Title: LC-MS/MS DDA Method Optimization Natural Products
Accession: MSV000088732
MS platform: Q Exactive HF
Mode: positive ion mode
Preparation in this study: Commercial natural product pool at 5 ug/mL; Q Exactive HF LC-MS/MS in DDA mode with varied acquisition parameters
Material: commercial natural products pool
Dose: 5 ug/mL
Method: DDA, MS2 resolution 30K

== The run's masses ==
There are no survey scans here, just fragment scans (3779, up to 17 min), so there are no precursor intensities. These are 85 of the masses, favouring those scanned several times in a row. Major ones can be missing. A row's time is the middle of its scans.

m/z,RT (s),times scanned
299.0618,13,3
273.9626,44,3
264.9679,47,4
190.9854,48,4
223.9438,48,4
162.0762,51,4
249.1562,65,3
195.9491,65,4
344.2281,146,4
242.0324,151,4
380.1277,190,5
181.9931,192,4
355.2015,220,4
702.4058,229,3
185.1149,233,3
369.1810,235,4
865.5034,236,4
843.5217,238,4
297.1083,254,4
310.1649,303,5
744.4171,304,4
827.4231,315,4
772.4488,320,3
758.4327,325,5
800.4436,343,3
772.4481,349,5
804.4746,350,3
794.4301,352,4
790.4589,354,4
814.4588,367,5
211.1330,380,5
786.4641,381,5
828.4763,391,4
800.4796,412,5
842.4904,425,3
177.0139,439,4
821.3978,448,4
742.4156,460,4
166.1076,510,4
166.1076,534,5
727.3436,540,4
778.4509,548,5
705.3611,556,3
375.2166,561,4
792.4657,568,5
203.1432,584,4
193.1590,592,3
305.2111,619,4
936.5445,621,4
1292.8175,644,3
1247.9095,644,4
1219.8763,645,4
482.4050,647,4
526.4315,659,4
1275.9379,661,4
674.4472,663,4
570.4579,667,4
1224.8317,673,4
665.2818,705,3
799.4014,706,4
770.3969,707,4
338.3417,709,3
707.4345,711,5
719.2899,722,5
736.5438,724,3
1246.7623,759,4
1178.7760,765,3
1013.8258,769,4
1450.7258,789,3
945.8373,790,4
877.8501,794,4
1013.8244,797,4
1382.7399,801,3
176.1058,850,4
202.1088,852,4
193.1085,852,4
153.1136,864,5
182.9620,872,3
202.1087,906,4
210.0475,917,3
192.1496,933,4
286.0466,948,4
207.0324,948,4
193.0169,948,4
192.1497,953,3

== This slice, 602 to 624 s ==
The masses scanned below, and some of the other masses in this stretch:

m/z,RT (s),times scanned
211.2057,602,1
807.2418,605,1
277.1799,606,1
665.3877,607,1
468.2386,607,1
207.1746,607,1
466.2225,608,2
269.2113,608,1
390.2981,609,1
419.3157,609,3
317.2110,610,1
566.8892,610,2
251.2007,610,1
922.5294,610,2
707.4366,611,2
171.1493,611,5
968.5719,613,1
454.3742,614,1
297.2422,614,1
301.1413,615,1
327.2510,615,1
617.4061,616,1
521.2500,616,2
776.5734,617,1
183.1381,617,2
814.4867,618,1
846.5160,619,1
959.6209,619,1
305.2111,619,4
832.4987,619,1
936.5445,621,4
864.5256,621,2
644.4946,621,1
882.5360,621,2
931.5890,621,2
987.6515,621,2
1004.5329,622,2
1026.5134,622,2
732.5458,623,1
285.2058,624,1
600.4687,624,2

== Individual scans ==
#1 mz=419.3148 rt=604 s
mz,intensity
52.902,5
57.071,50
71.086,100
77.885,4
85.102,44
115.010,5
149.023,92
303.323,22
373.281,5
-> Ion C26H43O4+, likely [M+H]+ of C26H42O4; structure open. Confidence 0.97.
Fragment ions:
149.023 C8H5O3+
85.102 C6H13+
71.086 C5H11+
57.071 C4H9+

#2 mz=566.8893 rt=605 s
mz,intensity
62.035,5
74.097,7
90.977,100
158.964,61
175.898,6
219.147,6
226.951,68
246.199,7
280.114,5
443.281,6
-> Reads as salt cluster ion. Confidence 0.80.

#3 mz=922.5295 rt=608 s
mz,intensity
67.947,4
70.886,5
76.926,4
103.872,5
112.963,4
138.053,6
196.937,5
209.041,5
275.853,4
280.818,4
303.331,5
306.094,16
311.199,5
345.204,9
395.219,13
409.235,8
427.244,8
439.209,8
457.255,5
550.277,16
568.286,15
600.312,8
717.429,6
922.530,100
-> [M+Na]+ of C50H77NO13; best candidate, uncertain: COC1CC2CCC(C)C(O)(O2)C(=O)C(=O)N2CCCC2C(=O)OC(C(C)CC2CCC(O)C(OC)C2)CC(=O)C(C)C=C(C)C(O)C(OC)C(=O)C(C)CC(C)C=CC=CC=C1C. Confidence 0.58.
Structure candidates for C50H77NO13 [M+Na]+, most likely first:
0.58 COC1CC2CCC(C)C(O)(O2)C(=O)C(=O)N2CCCC2C(=O)OC(C(C)CC2CCC(O)C(OC)C2)CC(=O)C(C)C=C(C)C(O)C(OC)C(=O)C(C)CC(C)C=CC=CC=C1C
0.06 COC1CC(CC(C)C2CC(=O)C(C)C=C(C)C(O)C(OC)C(=O)C(C)CC(C)C=CC=CC=C(C)C(O)CC3CCC(C)C(O)(O3)C(=O)C(=O)N3CCCCC3C(=O)O2)CCC1O
0.36 something else
Fragment ions:
922.530 precursor
600.312 C28H49NaO12+•
568.286 C27H45NaO11+•
550.277 C30H41NNaO7+
457.255 C34H33O+
439.209 C24H32NaO6+
427.244 C33H31+
409.235 C24H34NaO4+
395.219 C23H32NaO4+
345.204 C19H30NaO4+
311.199 C19H28NaO2+
306.094 C13H17NNaO6+
209.041 C8H10NaO5+
138.053 C5H9NNaO2+

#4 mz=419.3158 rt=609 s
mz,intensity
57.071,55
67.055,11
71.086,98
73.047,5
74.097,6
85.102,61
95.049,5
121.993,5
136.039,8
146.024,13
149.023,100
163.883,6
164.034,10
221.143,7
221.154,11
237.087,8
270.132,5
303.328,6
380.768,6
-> Ion C26H43O4+, likely [M+H]+ of C26H42O4; structure open. Confidence 0.95.
Fragment ions:
221.154 C14H21O2+
149.023 C8H5O3+
95.049 C6H7O+
85.102 C6H13+
71.086 C5H11+
67.055 C5H7+
57.071 C4H9+

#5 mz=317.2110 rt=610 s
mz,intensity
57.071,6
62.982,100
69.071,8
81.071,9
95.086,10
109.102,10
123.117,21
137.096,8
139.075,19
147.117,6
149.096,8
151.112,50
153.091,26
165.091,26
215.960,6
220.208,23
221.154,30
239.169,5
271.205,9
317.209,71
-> Low-mass fragments fit 151.112 C10H15O+, 149.096 C10H13O+, 147.117 C11H15+, 137.096 C9H13O+, 123.117 C9H15+, 109.102 C8H13+, 95.086 C7H11+, 81.071 C6H9+.

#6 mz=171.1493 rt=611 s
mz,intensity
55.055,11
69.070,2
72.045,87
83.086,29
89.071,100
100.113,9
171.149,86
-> Ion C9H19N2O+, likely [M+H]+ of C9H18N2O; structure open. Confidence 0.89.
Structure candidates for C9H18N2O [M+H]+, most likely first:
0.15 3-Cyclohexyl-1,1-dimethylurea, CN(C)C(=O)NC1CCCCC1
0.85 something else
Fragment ions:
171.149 precursor
100.113 C6H14N+ loss of C3H5NO
89.071 C3H9N2O+ loss of C6H10
83.086 C6H11+ loss of C3H8N2O
72.045 C3H6NO+ loss of C6H13N
55.055 C4H7+

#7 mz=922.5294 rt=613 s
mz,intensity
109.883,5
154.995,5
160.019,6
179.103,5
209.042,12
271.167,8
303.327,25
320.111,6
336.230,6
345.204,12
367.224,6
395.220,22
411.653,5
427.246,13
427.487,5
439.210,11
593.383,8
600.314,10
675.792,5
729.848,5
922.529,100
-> Ion formula C50H77NNaO13+; adduct and structure open. A better scan would help confirm this. Confidence 0.98.
Fragment ions:
922.529 precursor
600.314 C31H47NNaO9+
439.210 C24H32NaO6+
427.246 C24H36NaO5+
395.220 C23H32NaO4+
367.224 C22H32NaO3+
345.204 C19H30NaO4+
336.230 C21H31NNaO+
320.111 C14H19NNaO6+
271.167 C16H24NaO2+
209.042 C8H10NaO5+
154.995 C4H4NaO5+

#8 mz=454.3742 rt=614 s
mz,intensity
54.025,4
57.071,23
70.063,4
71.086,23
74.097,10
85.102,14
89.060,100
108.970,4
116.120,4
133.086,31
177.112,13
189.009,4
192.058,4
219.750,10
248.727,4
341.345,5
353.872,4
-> Tentatively CCCCCCCCCCCOCCOCCOCCOCCOCCOCCO or a related isomer (C23H48O7, [M+NH4]+). Confidence 0.63.
Fragment ions:
177.112 C8H17O4+
133.086 C6H13O3+
89.060 C4H9O2+
85.102 C6H13+
71.086 C5H11+
57.071 C4H9+

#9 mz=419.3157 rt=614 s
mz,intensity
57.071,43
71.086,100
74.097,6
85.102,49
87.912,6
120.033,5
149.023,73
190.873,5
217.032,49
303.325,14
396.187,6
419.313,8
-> Ion C26H43O4+, likely [M+H]+ of C26H42O4; structure open. Confidence 0.94.
Fragment ions:
419.313 precursor
149.023 C8H5O3+
85.102 C6H13+
71.086 C5H11+
57.071 C4H9+

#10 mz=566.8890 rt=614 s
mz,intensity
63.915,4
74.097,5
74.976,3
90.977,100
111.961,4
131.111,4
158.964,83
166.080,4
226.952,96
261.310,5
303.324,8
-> Reads as salt cluster ion. Confidence 0.80.

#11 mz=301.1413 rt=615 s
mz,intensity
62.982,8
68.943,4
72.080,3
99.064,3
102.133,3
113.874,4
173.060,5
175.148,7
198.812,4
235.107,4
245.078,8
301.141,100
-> Ion C16H22NaO4+, likely [M+Na]+ of C16H22O4; structure open.

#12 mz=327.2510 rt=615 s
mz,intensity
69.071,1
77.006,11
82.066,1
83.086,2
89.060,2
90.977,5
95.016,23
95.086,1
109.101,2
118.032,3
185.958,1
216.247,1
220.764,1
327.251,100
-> Low-mass fragments fit 109.101 C8H13+, 95.086 C7H11+, 89.060 C4H9O2+, 83.086 C6H11+.

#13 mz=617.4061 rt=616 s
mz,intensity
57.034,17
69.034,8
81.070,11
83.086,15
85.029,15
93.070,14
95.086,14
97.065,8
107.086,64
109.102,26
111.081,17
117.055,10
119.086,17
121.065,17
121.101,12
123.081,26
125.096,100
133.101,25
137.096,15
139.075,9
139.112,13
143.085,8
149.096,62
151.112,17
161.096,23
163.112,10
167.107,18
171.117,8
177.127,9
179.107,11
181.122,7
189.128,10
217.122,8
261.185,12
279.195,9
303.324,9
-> Ion formula probably C36H57O8+. Confidence 0.58.
Fragment ions:
261.185 C17H25O2+
217.122 C14H17O2+
189.128 C13H17O+
181.122 C11H17O2+
179.107 C11H15O2+
177.127 C12H17O+
171.117 C13H15+
167.107 C10H15O2+
163.112 C11H15O+
161.096 C11H13O+
151.112 C10H15O+
149.096 C10H13O+
143.085 C11H11+
139.112 C9H15O+
139.075 C8H11O2+
137.096 C9H13O+
133.101 C10H13+
125.096 C8H13O+
123.081 C8H11O+
121.101 C9H13+
121.065 C8H9O+
119.086 C9H11+
117.055 C5H9O3+
111.081 C7H11O+
109.102 C8H13+
107.086 C8H11+
97.065 C6H9O+
95.086 C7H11+
93.070 C7H9+
85.029 C4H5O2+
83.086 C6H11+
81.070 C6H9+
69.034 C4H5O+
57.034 C3H5O+

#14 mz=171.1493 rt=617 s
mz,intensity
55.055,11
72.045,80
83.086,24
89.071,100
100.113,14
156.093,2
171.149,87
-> Ion C9H19N2O+, likely [M+H]+ of C9H18N2O; structure open. Confidence 0.89.
Structure candidates for C9H18N2O [M+H]+, most likely first:
0.15 3-Cyclohexyl-1,1-dimethylurea, CN(C)C(=O)NC1CCCCC1
0.85 something else
Fragment ions:
171.149 precursor
100.113 C6H14N+ loss of C3H5NO
89.071 C3H9N2O+ loss of C6H10
83.086 C6H11+ loss of C3H8N2O
72.045 C3H6NO+ loss of C6H13N
55.055 C4H7+

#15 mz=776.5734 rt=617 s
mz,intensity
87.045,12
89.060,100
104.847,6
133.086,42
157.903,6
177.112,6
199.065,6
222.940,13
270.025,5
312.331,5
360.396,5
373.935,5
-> Ion formula probably C38H82NO14+. Confidence 0.59.
Structure candidates for C38H78O14 [M+NH4]+, most likely first:
0.46 CCCCCCCCCCCCOCCOCCOCCOCCOCCOCCOCCOCCOCCOCCOCCOCCOCCO
0.54 something else
Fragment ions:
177.112 C8H17O4+
133.086 C6H13O3+
89.060 C4H9O2+
87.045 C4H7O2+

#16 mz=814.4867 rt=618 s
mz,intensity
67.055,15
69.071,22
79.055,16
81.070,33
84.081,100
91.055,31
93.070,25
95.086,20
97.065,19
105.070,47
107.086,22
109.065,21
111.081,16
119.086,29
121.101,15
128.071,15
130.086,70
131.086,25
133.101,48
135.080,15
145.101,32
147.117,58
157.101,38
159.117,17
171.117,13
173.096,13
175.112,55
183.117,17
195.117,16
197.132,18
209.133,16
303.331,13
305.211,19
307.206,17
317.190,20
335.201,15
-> Low-mass fragments fit 171.117 C13H15+, 159.117 C12H15+, 157.101 C12H13+, 147.117 C11H15+, 145.101 C11H13+, 135.080 C9H11O+, 133.101 C10H13+, 131.086 C10H11+, 130.086 C6H12NO2+, 128.071 C6H10NO2+, 121.101 C9H13+, 119.086 C9H11+, 111.081 C7H11O+, 109.065 C7H9O+, 107.086 C8H11+, 105.070 C8H9+, 97.065 C6H9O+, 95.086 C7H11+, 93.070 C7H9+, 91.055 C7H7+, 84.081 C5H10N+, 81.070 C6H9+, 79.055 C6H7+, 69.071 C5H9+. Possible markers: 91.055 (benzyl or tropylium), 84.081 (lysine or pipecolate immonium).

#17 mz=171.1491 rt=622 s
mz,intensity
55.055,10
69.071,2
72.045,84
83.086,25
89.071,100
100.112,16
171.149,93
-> Ion C9H19N2O+, likely [M+H]+ of C9H18N2O; structure open. Confidence 0.90.
Structure candidates for C9H18N2O [M+H]+, most likely first:
0.15 3-Cyclohexyl-1,1-dimethylurea, CN(C)C(=O)NC1CCCCC1
0.85 something else
Fragment ions:
171.149 precursor
100.112 C6H14N+ loss of C3H5NO
89.071 C3H9N2O+ loss of C6H10
83.086 C6H11+ loss of C3H8N2O
72.045 C3H6NO+ loss of C6H13N
55.055 C4H7+

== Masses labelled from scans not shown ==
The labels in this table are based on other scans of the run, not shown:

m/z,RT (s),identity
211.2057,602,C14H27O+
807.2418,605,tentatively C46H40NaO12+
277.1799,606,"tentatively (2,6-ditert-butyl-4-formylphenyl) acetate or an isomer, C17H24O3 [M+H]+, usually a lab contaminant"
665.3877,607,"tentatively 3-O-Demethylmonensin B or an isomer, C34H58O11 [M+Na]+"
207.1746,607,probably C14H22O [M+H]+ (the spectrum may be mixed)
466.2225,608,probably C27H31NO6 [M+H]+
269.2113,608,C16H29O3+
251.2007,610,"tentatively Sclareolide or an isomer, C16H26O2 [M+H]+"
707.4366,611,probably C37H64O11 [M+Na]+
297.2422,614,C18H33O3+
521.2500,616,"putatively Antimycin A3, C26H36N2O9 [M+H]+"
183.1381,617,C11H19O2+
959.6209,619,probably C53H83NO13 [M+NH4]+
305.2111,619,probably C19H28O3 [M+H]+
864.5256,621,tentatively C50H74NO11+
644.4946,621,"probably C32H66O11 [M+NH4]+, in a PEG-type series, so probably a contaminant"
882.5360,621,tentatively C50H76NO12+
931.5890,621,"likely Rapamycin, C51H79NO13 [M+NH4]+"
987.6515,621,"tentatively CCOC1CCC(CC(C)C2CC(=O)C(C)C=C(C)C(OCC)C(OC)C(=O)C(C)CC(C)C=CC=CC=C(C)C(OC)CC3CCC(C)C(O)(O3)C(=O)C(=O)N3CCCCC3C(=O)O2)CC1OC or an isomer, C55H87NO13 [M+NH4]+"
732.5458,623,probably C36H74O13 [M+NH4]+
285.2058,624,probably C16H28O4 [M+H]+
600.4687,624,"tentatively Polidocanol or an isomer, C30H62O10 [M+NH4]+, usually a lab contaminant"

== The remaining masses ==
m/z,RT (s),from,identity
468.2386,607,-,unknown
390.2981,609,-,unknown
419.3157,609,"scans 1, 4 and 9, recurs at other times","probably C26H42O4 [M+H]+ (perhaps background, or a peak's tail)"
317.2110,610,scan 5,unknown
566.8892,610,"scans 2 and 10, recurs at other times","probably a salt cluster ion (perhaps background, or a peak's tail)"
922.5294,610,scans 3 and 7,"tentatively COC1CC2CCC(C)C(O)(O2)C(=O)C(=O)N2CCCC2C(=O)OC(C(C)CC2CCC(O)C(OC)C2)CC(=O)C(C)C=C(C)C(O)C(OC)C(=O)C(C)CC(C)C=CC=CC=C1C, C50H77NO13 [M+Na]+"
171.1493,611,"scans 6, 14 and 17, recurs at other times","probably C9H18N2O [M+H]+ (perhaps background, or a peak's tail)"
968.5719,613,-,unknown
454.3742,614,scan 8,"tentatively CCCCCCCCCCCOCCOCCOCCOCCOCCOCCO or an isomer, C23H48O7 [M+NH4]+, usually a lab contaminant"
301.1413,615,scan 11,probably C16H22O4 [M+Na]+
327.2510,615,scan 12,unknown
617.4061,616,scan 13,tentatively C36H57O8+
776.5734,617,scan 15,tentatively C38H82NO14+
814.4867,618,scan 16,unknown
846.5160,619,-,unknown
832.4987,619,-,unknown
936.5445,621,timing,probably [M+Na]+ of the molecule that gives 931.5890 (likely Rapamycin)
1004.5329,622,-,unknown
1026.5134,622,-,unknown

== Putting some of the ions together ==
- At 621 s, 2 masses probably come from one molecule, likely Rapamycin (C51H79NO13): 931.5890 [M+NH4]+ and 936.5445 [M+Na]+.